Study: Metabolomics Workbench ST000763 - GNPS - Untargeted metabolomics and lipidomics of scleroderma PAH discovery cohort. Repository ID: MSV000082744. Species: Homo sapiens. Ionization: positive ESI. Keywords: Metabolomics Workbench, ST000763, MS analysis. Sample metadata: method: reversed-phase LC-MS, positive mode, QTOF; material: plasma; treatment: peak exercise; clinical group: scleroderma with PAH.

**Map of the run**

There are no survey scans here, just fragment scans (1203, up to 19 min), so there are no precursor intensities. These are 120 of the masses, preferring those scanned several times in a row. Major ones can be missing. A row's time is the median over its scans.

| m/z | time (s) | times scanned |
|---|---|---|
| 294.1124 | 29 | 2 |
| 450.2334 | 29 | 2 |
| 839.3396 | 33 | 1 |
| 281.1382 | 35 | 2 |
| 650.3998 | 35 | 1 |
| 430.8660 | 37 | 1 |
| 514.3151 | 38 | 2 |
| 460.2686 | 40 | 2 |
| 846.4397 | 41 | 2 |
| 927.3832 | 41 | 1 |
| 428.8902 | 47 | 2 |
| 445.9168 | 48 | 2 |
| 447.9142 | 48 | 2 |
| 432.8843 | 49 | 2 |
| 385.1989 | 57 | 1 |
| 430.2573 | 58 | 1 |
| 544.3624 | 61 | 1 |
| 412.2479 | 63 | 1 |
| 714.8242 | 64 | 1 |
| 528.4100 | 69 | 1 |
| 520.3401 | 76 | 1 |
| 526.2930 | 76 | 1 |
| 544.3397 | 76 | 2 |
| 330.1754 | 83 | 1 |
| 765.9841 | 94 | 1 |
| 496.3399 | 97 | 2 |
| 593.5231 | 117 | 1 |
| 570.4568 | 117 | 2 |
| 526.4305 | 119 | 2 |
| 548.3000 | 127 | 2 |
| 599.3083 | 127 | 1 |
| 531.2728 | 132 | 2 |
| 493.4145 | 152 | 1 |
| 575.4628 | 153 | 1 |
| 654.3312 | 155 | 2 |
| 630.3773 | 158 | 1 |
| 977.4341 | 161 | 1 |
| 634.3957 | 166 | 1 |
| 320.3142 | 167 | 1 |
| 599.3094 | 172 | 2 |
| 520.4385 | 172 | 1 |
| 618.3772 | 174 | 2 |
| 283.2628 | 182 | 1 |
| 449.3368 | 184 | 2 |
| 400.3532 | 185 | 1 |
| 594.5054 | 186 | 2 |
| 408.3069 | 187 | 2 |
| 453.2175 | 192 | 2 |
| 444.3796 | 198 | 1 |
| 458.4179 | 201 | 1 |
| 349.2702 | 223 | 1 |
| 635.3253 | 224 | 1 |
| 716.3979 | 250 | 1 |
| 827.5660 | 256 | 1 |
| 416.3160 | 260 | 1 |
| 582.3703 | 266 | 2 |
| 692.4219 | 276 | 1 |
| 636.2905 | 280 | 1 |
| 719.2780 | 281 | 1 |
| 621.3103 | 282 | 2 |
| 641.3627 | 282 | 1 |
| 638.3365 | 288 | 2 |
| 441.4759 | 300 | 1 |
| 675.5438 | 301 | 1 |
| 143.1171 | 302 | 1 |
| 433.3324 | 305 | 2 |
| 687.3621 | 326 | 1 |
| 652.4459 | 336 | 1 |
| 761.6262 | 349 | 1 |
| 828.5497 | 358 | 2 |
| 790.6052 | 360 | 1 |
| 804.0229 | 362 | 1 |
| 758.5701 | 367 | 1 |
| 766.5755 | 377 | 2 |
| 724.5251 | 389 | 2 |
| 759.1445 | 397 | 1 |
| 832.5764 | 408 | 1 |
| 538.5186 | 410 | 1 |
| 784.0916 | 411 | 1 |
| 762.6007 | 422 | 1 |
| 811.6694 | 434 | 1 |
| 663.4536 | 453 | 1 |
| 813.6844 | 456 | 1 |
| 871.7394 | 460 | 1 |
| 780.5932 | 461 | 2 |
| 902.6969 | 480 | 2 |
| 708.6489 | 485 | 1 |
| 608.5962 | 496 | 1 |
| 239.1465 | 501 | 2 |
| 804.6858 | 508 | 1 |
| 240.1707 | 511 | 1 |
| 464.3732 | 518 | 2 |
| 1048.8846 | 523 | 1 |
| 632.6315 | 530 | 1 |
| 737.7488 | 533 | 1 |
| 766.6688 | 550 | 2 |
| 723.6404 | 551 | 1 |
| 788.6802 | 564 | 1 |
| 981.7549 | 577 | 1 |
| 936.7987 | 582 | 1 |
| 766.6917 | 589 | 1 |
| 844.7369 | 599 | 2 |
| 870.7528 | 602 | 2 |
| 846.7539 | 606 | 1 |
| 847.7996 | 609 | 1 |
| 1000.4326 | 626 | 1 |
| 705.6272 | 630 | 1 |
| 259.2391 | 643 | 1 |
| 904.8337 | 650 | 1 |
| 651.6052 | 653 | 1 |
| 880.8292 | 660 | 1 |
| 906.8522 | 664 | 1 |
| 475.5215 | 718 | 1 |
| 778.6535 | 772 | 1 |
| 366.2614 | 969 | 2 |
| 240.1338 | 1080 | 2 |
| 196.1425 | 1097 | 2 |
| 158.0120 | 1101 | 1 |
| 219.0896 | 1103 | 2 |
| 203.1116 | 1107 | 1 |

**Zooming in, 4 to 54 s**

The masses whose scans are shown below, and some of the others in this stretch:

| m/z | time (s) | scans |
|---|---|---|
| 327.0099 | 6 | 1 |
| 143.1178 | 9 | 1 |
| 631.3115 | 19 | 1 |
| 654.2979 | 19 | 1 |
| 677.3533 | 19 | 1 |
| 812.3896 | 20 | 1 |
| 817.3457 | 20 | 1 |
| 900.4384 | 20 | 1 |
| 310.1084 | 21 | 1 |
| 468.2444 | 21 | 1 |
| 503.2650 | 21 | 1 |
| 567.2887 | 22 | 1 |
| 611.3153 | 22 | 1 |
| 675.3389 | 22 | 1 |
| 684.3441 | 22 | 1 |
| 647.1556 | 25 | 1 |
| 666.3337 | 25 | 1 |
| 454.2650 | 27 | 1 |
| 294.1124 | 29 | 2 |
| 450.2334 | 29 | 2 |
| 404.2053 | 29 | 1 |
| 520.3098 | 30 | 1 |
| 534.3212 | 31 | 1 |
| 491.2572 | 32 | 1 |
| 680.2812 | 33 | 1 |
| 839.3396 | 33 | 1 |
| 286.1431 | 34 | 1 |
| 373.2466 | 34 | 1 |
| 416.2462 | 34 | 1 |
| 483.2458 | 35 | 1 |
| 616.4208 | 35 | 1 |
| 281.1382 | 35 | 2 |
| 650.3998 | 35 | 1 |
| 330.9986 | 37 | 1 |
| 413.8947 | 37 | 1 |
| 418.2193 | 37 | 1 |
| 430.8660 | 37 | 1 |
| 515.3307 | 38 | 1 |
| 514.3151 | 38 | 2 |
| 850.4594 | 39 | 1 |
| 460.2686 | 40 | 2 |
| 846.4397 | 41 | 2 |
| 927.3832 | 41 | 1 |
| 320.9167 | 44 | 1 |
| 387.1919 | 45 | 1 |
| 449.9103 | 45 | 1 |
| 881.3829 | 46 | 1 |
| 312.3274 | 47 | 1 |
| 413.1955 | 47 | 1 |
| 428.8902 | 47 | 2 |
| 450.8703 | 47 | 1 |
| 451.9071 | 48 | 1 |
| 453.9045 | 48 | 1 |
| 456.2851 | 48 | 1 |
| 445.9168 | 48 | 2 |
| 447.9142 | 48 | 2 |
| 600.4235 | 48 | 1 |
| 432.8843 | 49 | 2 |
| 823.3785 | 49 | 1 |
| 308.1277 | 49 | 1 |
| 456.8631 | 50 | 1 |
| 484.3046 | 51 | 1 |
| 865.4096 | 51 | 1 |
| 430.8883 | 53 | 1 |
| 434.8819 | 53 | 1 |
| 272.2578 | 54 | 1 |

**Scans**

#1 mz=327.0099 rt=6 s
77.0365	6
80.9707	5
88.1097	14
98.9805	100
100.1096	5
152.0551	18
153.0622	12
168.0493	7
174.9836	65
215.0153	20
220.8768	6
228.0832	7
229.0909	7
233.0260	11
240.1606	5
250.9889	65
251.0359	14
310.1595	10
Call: The ion is C9H19Cl3O4P+. This scan alone may not settle the call.

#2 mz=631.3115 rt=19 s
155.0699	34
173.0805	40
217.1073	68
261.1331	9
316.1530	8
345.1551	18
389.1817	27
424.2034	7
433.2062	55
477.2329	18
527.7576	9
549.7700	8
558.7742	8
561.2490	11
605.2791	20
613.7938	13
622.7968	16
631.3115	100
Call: Ranked ion formulas (unconfirmed): C34H47O11+, score 0.20.

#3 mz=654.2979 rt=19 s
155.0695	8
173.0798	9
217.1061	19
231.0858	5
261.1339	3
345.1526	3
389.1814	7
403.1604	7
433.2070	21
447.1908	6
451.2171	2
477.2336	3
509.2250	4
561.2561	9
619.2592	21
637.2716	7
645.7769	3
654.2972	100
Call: Mass differences fit NH3 to 637.2716, H2O + NH3 to 619.2592.

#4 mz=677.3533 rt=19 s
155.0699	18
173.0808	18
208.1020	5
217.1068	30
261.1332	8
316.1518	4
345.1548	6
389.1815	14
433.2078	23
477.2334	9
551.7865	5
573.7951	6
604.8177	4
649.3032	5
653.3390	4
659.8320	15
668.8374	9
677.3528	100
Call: Ranked ion formulas (unconfirmed): C36H53O12+, score 0.15.

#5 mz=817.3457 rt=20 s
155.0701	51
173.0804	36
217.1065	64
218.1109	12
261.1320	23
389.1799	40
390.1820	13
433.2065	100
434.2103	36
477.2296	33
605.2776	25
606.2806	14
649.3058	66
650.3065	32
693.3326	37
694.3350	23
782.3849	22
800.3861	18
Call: C36H58NaO19+; most likely C36H58O19 as [M+Na]+. No structure assigned. Another ion of the same compound would help confirm this. Confidence 0.83.
Assigned peaks:
477.2296 = C20H38NaO11+
173.0804 = C8H13O4+
155.0701 = C8H11O3+

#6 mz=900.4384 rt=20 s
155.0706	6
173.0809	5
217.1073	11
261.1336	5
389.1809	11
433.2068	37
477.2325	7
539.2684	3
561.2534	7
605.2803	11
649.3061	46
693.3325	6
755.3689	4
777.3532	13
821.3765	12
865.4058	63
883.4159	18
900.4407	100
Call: Tentative composition C40H70NO21+. Confidence 0.59.
Assigned peaks:
900.4407 = C40H70NO21+ precursor
883.4159 = C40H67O21+ loss of NH3
865.4058 = C40H65O20+ loss of H2O + NH3
821.3765 = C38H61O19+
755.3689 = C34H59O18+ loss of C6H11NO3
693.3325 = C32H53O16+
649.3061 = C30H49O15+
605.2803 = C28H45O14+
561.2534 = C26H41O13+
539.2684 = C24H43O13+
477.2325 = C22H37O11+
433.2068 = C20H33O10+
389.1809 = C18H29O9+
261.1336 = C12H21O6+
217.1073 = C10H17O5+
173.0809 = C8H13O4+
155.0706 = C8H11O3+

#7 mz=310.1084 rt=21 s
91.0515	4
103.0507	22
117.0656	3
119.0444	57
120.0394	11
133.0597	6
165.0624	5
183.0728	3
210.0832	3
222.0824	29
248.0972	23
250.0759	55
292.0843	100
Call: Tentative composition C18H16NO4+. This scan alone may not settle the call. Some main peaks are unassigned, so the spectrum may be mixed.

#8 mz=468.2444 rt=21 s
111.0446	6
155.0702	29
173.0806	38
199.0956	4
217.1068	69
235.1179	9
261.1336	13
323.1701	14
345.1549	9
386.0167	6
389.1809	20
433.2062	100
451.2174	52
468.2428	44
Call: C20H38NO11+; most likely C20H34O11 as [M+NH4]+. No structure assigned. Confidence 0.92. Likely class: Carboxylic acids and derivatives.
Assigned peaks:
468.2428 = C20H38NO11+ precursor
451.2174 = C20H35O11+ loss of NH3
433.2062 = C20H33O10+ loss of H2O + NH3
389.1809 = C18H29O9+
323.1701 = C14H27O8+ loss of C6H11NO3
261.1336 = C12H21O6+
235.1179 = C10H19O6+
217.1068 = C10H17O5+
173.0806 = C8H13O4+
155.0702 = C8H11O3+
111.0446 = C6H7O2+
Structure candidates for C20H34O11 [M+NH4]+, most likely first:
O=C(O)CCCCC(=O)OCCOCCOC(=O)CCCCC(=O)OCCOCCO (in silico), p=11%
other, p=89%

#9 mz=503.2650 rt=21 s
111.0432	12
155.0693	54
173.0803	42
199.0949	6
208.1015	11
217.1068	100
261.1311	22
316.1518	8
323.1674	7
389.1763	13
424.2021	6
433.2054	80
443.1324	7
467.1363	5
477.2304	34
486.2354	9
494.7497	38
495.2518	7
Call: Ranked ion formulas (unconfirmed): C26H39N4O4S+, score 0.10.

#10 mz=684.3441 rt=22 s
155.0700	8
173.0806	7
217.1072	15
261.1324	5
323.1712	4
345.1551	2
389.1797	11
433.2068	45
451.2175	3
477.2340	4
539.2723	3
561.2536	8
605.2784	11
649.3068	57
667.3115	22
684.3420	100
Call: C30H54NO16+; most likely C30H50O16 as [M+NH4]+. No structure assigned. Confidence 0.96. Likely class: Carboxylic acids and derivatives.
Assigned peaks:
684.3420 = C30H54NO16+ precursor
649.3068 = C30H49O15+ loss of H2O + NH3
605.2784 = C28H45O14+
539.2723 = C24H43O13+ loss of C6H11NO3
477.2340 = C22H37O11+
451.2175 = C20H35O11+
433.2068 = C20H33O10+
389.1797 = C18H29O9+
323.1712 = C14H27O8+
261.1324 = C12H21O6+
217.1072 = C10H17O5+
173.0806 = C8H13O4+
155.0700 = C8H11O3+
Structure candidates for C30H50O16 [M+NH4]+, most likely first:
O=C(O)CCCCC(=O)OCCOCCOC(=O)CCCCC(=O)OCCOCCOC(=O)CCCCC(=O)OCCOCCO (in silico), p=20%
other, p=80%

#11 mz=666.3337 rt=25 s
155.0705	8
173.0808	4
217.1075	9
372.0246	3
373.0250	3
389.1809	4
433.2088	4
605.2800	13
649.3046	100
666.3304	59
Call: C30H52NO15+; most likely C30H48O15 as [M+NH4]+. No structure assigned. Confidence 0.74. Likely class: Carboxylic acids and derivatives.
Assigned peaks:
666.3304 = C30H52NO15+ precursor
649.3046 = C30H49O15+ loss of NH3
605.2800 = C28H45O14+ loss of C2H7NO
433.2088 = C20H33O10+
389.1809 = C18H29O9+
217.1075 = C10H17O5+
155.0705 = C8H11O3+
Structure candidates for C30H48O15 [M+NH4]+, most likely first:
O=C1CCCCC(=O)OCCOCCOC(=O)CCCCC(=O)OCCOCCOC(=O)CCCCC(=O)OCCOCCO1 (in silico), p=20%
other, p=80%

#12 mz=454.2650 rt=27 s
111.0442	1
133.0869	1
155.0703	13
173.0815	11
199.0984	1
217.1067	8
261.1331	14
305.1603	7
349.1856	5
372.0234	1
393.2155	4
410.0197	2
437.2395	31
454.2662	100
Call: C20H40NO10+; most likely C20H36O10 as [M+NH4]+. No structure assigned. Confidence 0.95. Likely class: Carboxylic acids and derivatives.
Assigned peaks:
454.2662 = C20H40NO10+ precursor
437.2395 = C20H37O10+ loss of NH3
349.1856 = C16H29O8+ loss of C4H11NO2
305.1603 = C14H25O7+ loss of C6H15NO3
261.1331 = C12H21O6+ loss of C8H19NO4
217.1067 = C10H17O5+
173.0815 = C8H13O4+
155.0703 = C8H11O3+
111.0442 = C6H7O2+
Structure candidates for C20H36O10 [M+NH4]+, most likely first:
O=C1CCCCC(=O)OCCOCCOCCOCCOCCOCCOCCO1 (in silico), p=15%
other, p=85%

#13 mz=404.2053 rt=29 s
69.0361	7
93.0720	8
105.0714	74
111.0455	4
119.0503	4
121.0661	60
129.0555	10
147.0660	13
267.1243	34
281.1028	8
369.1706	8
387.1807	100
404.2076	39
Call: C22H30NO6+; most likely C22H26O6 as [M+NH4]+. No structure assigned. Confidence 0.99.
Assigned peaks:
404.2076 = C22H30NO6+ precursor
387.1807 = C22H27O6+ loss of NH3
369.1706 = C22H25O5+ loss of H2O + NH3
281.1028 = C14H17O6+ loss of C8H13N
267.1243 = C14H19O5+ loss of C8H11NO
147.0660 = C6H11O4+
129.0555 = C6H9O3+
121.0661 = C8H9O+
Structure candidates for C22H26O6 [M+NH4]+, most likely first:
Cc1ccc(C2OC3COC(c4ccc(C)cc4)OC3C(C(O)CO)O2)cc1, p=47%
Cc1cccc(C2OC3COC(c4cccc(C)c4)OC3C(C(O)CO)O2)c1, p=6%
Cc1ccccc1C1OC2COC(c3ccccc3C)OC2C(C(O)CO)O1, p=5%
Cc1ccc(C2OCC(C3OC(c4ccc(C)cc4)OC3C(O)CO)O2)cc1, p=4%
other, p=38%

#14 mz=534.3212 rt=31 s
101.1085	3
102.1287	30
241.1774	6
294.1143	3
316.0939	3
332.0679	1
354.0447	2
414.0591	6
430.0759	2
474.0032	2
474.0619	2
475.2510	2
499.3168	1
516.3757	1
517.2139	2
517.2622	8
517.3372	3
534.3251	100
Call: Fragments with one fitting formula: 102.1287 C6H16N+, 101.1085 C5H13N2+.

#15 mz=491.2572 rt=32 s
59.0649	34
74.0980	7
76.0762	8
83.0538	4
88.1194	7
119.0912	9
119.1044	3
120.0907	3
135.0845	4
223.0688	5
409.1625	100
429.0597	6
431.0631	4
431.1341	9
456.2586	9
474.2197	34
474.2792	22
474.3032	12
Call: Tentative composition C22H39N2O10+. Another ion of the same compound would help confirm this.

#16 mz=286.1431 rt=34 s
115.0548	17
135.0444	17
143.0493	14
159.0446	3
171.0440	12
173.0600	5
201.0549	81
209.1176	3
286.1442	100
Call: Level 2: Piperine | C17H19NO3 | [M+H]+ | O=C(C=CC=Cc1ccc2c(c1)OCO2)N1CCCCC1. Belongs to Alkaloids and derivatives.
Assigned peaks:
286.1442 = C17H20NO3+ precursor
201.0549 = C12H9O3+ (*C(=O)C=CC=Cc1ccc2c(c1)OCO2)
173.0600 = C11H9O2+ (*C=CC=Cc1ccc2c(c1)OCO2)
171.0440 = C11H7O2+ loss of C6H13NO
159.0446 = C10H7O2+ loss of C7H13NO
143.0493 = C10H7O+ loss of C7H13NO2
135.0444 = C8H7O2+ loss of C9H13NO
115.0548 = C9H7+ loss of C8H13NO3

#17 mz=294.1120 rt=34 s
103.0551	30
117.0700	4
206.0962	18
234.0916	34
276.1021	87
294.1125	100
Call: Level 2: oxaprozin | C18H15NO3 | [M+H]+ | O=C(O)CCc1nc(-c2ccccc2)c(-c2ccccc2)o1. Class: Organoheterocyclic compounds > Azoles.
Assigned peaks:
294.1125 = C18H16NO3+ precursor
276.1021 = C18H14NO2+ loss of H2O
234.0916 = C16H12NO+ (*Cc1nc(-c2ccccc2)c(-c2ccccc2)o1)
206.0962 = C15H12N+ loss of C3H4O3
117.0700 = C9H9+ loss of C9H7NO3
103.0551 = C8H7+ loss of C10H9NO3

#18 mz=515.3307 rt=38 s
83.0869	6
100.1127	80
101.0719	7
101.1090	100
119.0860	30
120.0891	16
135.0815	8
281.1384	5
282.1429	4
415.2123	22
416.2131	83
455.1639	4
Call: Fragments with one fitting formula: 135.0815 C9H11O+, 119.0860 C9H11+, 101.0719 C4H9N2O+, 100.1127 C6H14N+.

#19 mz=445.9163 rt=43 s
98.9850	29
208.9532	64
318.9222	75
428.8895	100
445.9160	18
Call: Likely Tris(1,3-dichloro-2-propyl) phosphate, O=P(OC(CCl)CCl)(OC(CCl)CCl)OC(CCl)CCl (C9H15Cl6O4P, [M+NH4]+). Confidence 0.74. Likely class: Organic phosphoric acids and derivatives.
Assigned peaks:
445.9160 = C9H19Cl6NO4P+ precursor
428.8895 = C9H16Cl6O4P+ loss of NH3
208.9532 = C3H8Cl2O4P+
Structure candidates for C9H15Cl6O4P [M+NH4]+, most likely first:
Tris(1,3-dichloro-2-propyl) phosphate, O=P(OC(CCl)CCl)(OC(CCl)CCl)OC(CCl)CCl, p=74%
tris(2,3-dichloropropyl) phosphate, O=P(OCC(Cl)CCl)(OCC(Cl)CCl)OCC(Cl)CCl, p=7%
other, p=19%

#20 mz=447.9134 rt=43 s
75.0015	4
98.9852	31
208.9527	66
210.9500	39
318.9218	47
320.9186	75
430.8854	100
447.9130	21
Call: Reads as inorganic or metal-containing ion. Confidence 0.80.

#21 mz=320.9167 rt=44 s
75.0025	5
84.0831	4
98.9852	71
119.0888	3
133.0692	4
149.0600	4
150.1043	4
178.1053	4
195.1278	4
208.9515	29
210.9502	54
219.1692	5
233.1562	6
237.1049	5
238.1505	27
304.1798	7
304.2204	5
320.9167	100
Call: Reads as inorganic or metal-containing ion. Confidence 0.80.

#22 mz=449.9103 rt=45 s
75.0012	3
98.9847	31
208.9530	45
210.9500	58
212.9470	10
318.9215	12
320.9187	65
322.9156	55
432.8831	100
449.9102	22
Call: Reads as inorganic or metal-containing ion. Confidence 0.80.

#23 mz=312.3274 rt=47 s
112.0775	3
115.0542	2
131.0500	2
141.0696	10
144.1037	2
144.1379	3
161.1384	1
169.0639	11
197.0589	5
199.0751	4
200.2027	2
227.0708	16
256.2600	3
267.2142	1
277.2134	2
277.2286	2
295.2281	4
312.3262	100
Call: Tentative composition C20H42NO+. The call may need more than this one scan.

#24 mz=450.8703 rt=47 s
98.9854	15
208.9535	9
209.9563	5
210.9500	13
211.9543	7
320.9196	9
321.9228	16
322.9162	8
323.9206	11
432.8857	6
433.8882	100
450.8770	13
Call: Appears at about the same time as scan 19, and together they fit one molecule, C9H15Cl6O4P, as [M+NH4]+ there and [M+Na]+ here. Without that clue: Reads as inorganic or metal-containing ion. Confidence 0.80.

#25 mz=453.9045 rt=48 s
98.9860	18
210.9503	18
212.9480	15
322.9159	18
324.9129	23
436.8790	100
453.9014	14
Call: Reads as inorganic or metal-containing ion. Confidence 0.80.

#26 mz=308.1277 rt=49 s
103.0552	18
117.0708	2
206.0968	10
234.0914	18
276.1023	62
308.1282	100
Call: Tentative composition C19H18NO3+. Confidence 0.79.
Assigned peaks:
308.1282 = C19H18NO3+ precursor
276.1023 = C18H14NO2+ loss of CH4O
234.0914 = C16H12NO+ loss of C3H6O2
206.0968 = C15H12N+ loss of C4H6O3
103.0552 = C8H7+

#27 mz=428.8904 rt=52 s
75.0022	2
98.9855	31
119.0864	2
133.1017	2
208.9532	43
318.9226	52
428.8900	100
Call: Comes out with scan 19, and the two masses fit one molecule, C9H15Cl6O4P, as [M+NH4]+ there and [M+H]+ here. So this ion is probably C9H16Cl6O4P+.
Assigned peaks:
428.8900 = C9H16Cl6O4P+ precursor
208.9532 = C3H8Cl2O4P+

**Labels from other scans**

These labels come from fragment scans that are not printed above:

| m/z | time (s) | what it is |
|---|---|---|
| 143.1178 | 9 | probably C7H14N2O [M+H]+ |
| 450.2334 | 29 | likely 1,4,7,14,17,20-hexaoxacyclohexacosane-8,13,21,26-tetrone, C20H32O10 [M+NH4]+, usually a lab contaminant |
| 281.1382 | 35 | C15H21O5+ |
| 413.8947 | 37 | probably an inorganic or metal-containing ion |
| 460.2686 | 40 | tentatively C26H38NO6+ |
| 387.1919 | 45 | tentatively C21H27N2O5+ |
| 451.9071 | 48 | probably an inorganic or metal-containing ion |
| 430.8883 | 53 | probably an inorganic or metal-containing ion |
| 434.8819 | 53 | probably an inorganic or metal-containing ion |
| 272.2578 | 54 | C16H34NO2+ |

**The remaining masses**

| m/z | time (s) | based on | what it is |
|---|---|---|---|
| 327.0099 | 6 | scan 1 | probably C9H19Cl3O4P+ |
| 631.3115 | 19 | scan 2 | unknown |
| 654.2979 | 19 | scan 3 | unknown |
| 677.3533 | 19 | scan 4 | unknown |
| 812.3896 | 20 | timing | probably [M+NH4]+ of the molecule that gives 817.3457 (C36H58O19) |
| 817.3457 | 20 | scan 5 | probably C36H58O19 [M+Na]+ |
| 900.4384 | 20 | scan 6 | tentatively C40H70NO21+ |
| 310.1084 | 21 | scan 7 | tentatively C18H16NO4+ (the spectrum may be mixed) |
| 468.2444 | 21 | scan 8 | probably C20H34O11 [M+NH4]+ |
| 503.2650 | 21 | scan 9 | unknown |
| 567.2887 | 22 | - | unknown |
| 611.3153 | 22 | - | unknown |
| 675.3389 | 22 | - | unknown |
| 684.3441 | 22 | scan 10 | probably C30H50O16 [M+NH4]+ |
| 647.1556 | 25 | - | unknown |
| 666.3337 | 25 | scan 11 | probably C30H48O15 [M+NH4]+ |
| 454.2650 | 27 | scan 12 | probably C20H36O10 [M+NH4]+ |
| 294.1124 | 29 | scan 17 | putatively oxaprozin, C18H15NO3 [M+H]+ |
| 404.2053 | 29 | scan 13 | probably C22H26O6 [M+NH4]+ |
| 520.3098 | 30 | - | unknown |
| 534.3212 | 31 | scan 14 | unknown |
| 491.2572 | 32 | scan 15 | tentatively C22H39N2O10+ |
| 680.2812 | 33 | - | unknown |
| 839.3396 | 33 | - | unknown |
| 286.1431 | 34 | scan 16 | putatively Piperine, C17H19NO3 [M+H]+ |
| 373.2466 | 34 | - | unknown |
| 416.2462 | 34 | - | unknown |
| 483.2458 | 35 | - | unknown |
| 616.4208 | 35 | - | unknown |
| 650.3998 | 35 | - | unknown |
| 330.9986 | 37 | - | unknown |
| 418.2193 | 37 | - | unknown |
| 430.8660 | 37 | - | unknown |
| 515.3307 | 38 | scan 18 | unknown |
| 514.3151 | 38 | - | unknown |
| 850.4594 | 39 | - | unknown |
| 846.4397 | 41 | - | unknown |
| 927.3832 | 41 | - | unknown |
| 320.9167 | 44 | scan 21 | probably an inorganic or metal-containing ion |
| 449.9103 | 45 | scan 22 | probably an inorganic or metal-containing ion |
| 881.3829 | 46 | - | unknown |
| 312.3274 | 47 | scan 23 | tentatively C20H42NO+ |
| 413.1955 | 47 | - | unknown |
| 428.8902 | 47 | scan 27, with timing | probably [M+H]+ of the molecule that gives 445.9168 (likely Tris(1,3-dichloro-2-propyl) phosphate), usually a lab contaminant |
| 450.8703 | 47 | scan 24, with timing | probably [M+Na]+ of the molecule that gives 445.9168 (likely Tris(1,3-dichloro-2-propyl) phosphate), usually a lab contaminant |
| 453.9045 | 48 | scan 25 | probably an inorganic or metal-containing ion |
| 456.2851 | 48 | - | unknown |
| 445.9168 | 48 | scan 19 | likely Tris(1,3-dichloro-2-propyl) phosphate, C9H15Cl6O4P [M+NH4]+, usually a lab contaminant |
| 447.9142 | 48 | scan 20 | probably an inorganic or metal-containing ion |
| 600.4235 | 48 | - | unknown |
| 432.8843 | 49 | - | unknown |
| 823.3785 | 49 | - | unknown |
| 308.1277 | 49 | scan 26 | tentatively C19H18NO3+ |
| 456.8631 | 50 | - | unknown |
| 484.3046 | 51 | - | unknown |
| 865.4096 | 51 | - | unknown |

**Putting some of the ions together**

- At 20 s, 2 masses probably come from one molecule, C36H58O19: 817.3457 [M+Na]+ and 812.3896 [M+NH4]+.
- At 48 s, 3 masses probably come from one molecule, likely Tris(1,3-dichloro-2-propyl) phosphate (C9H15Cl6O4P), usually a lab contaminant: 445.9168 [M+NH4]+, 428.8902 [M+H]+ and 450.8703 [M+Na]+.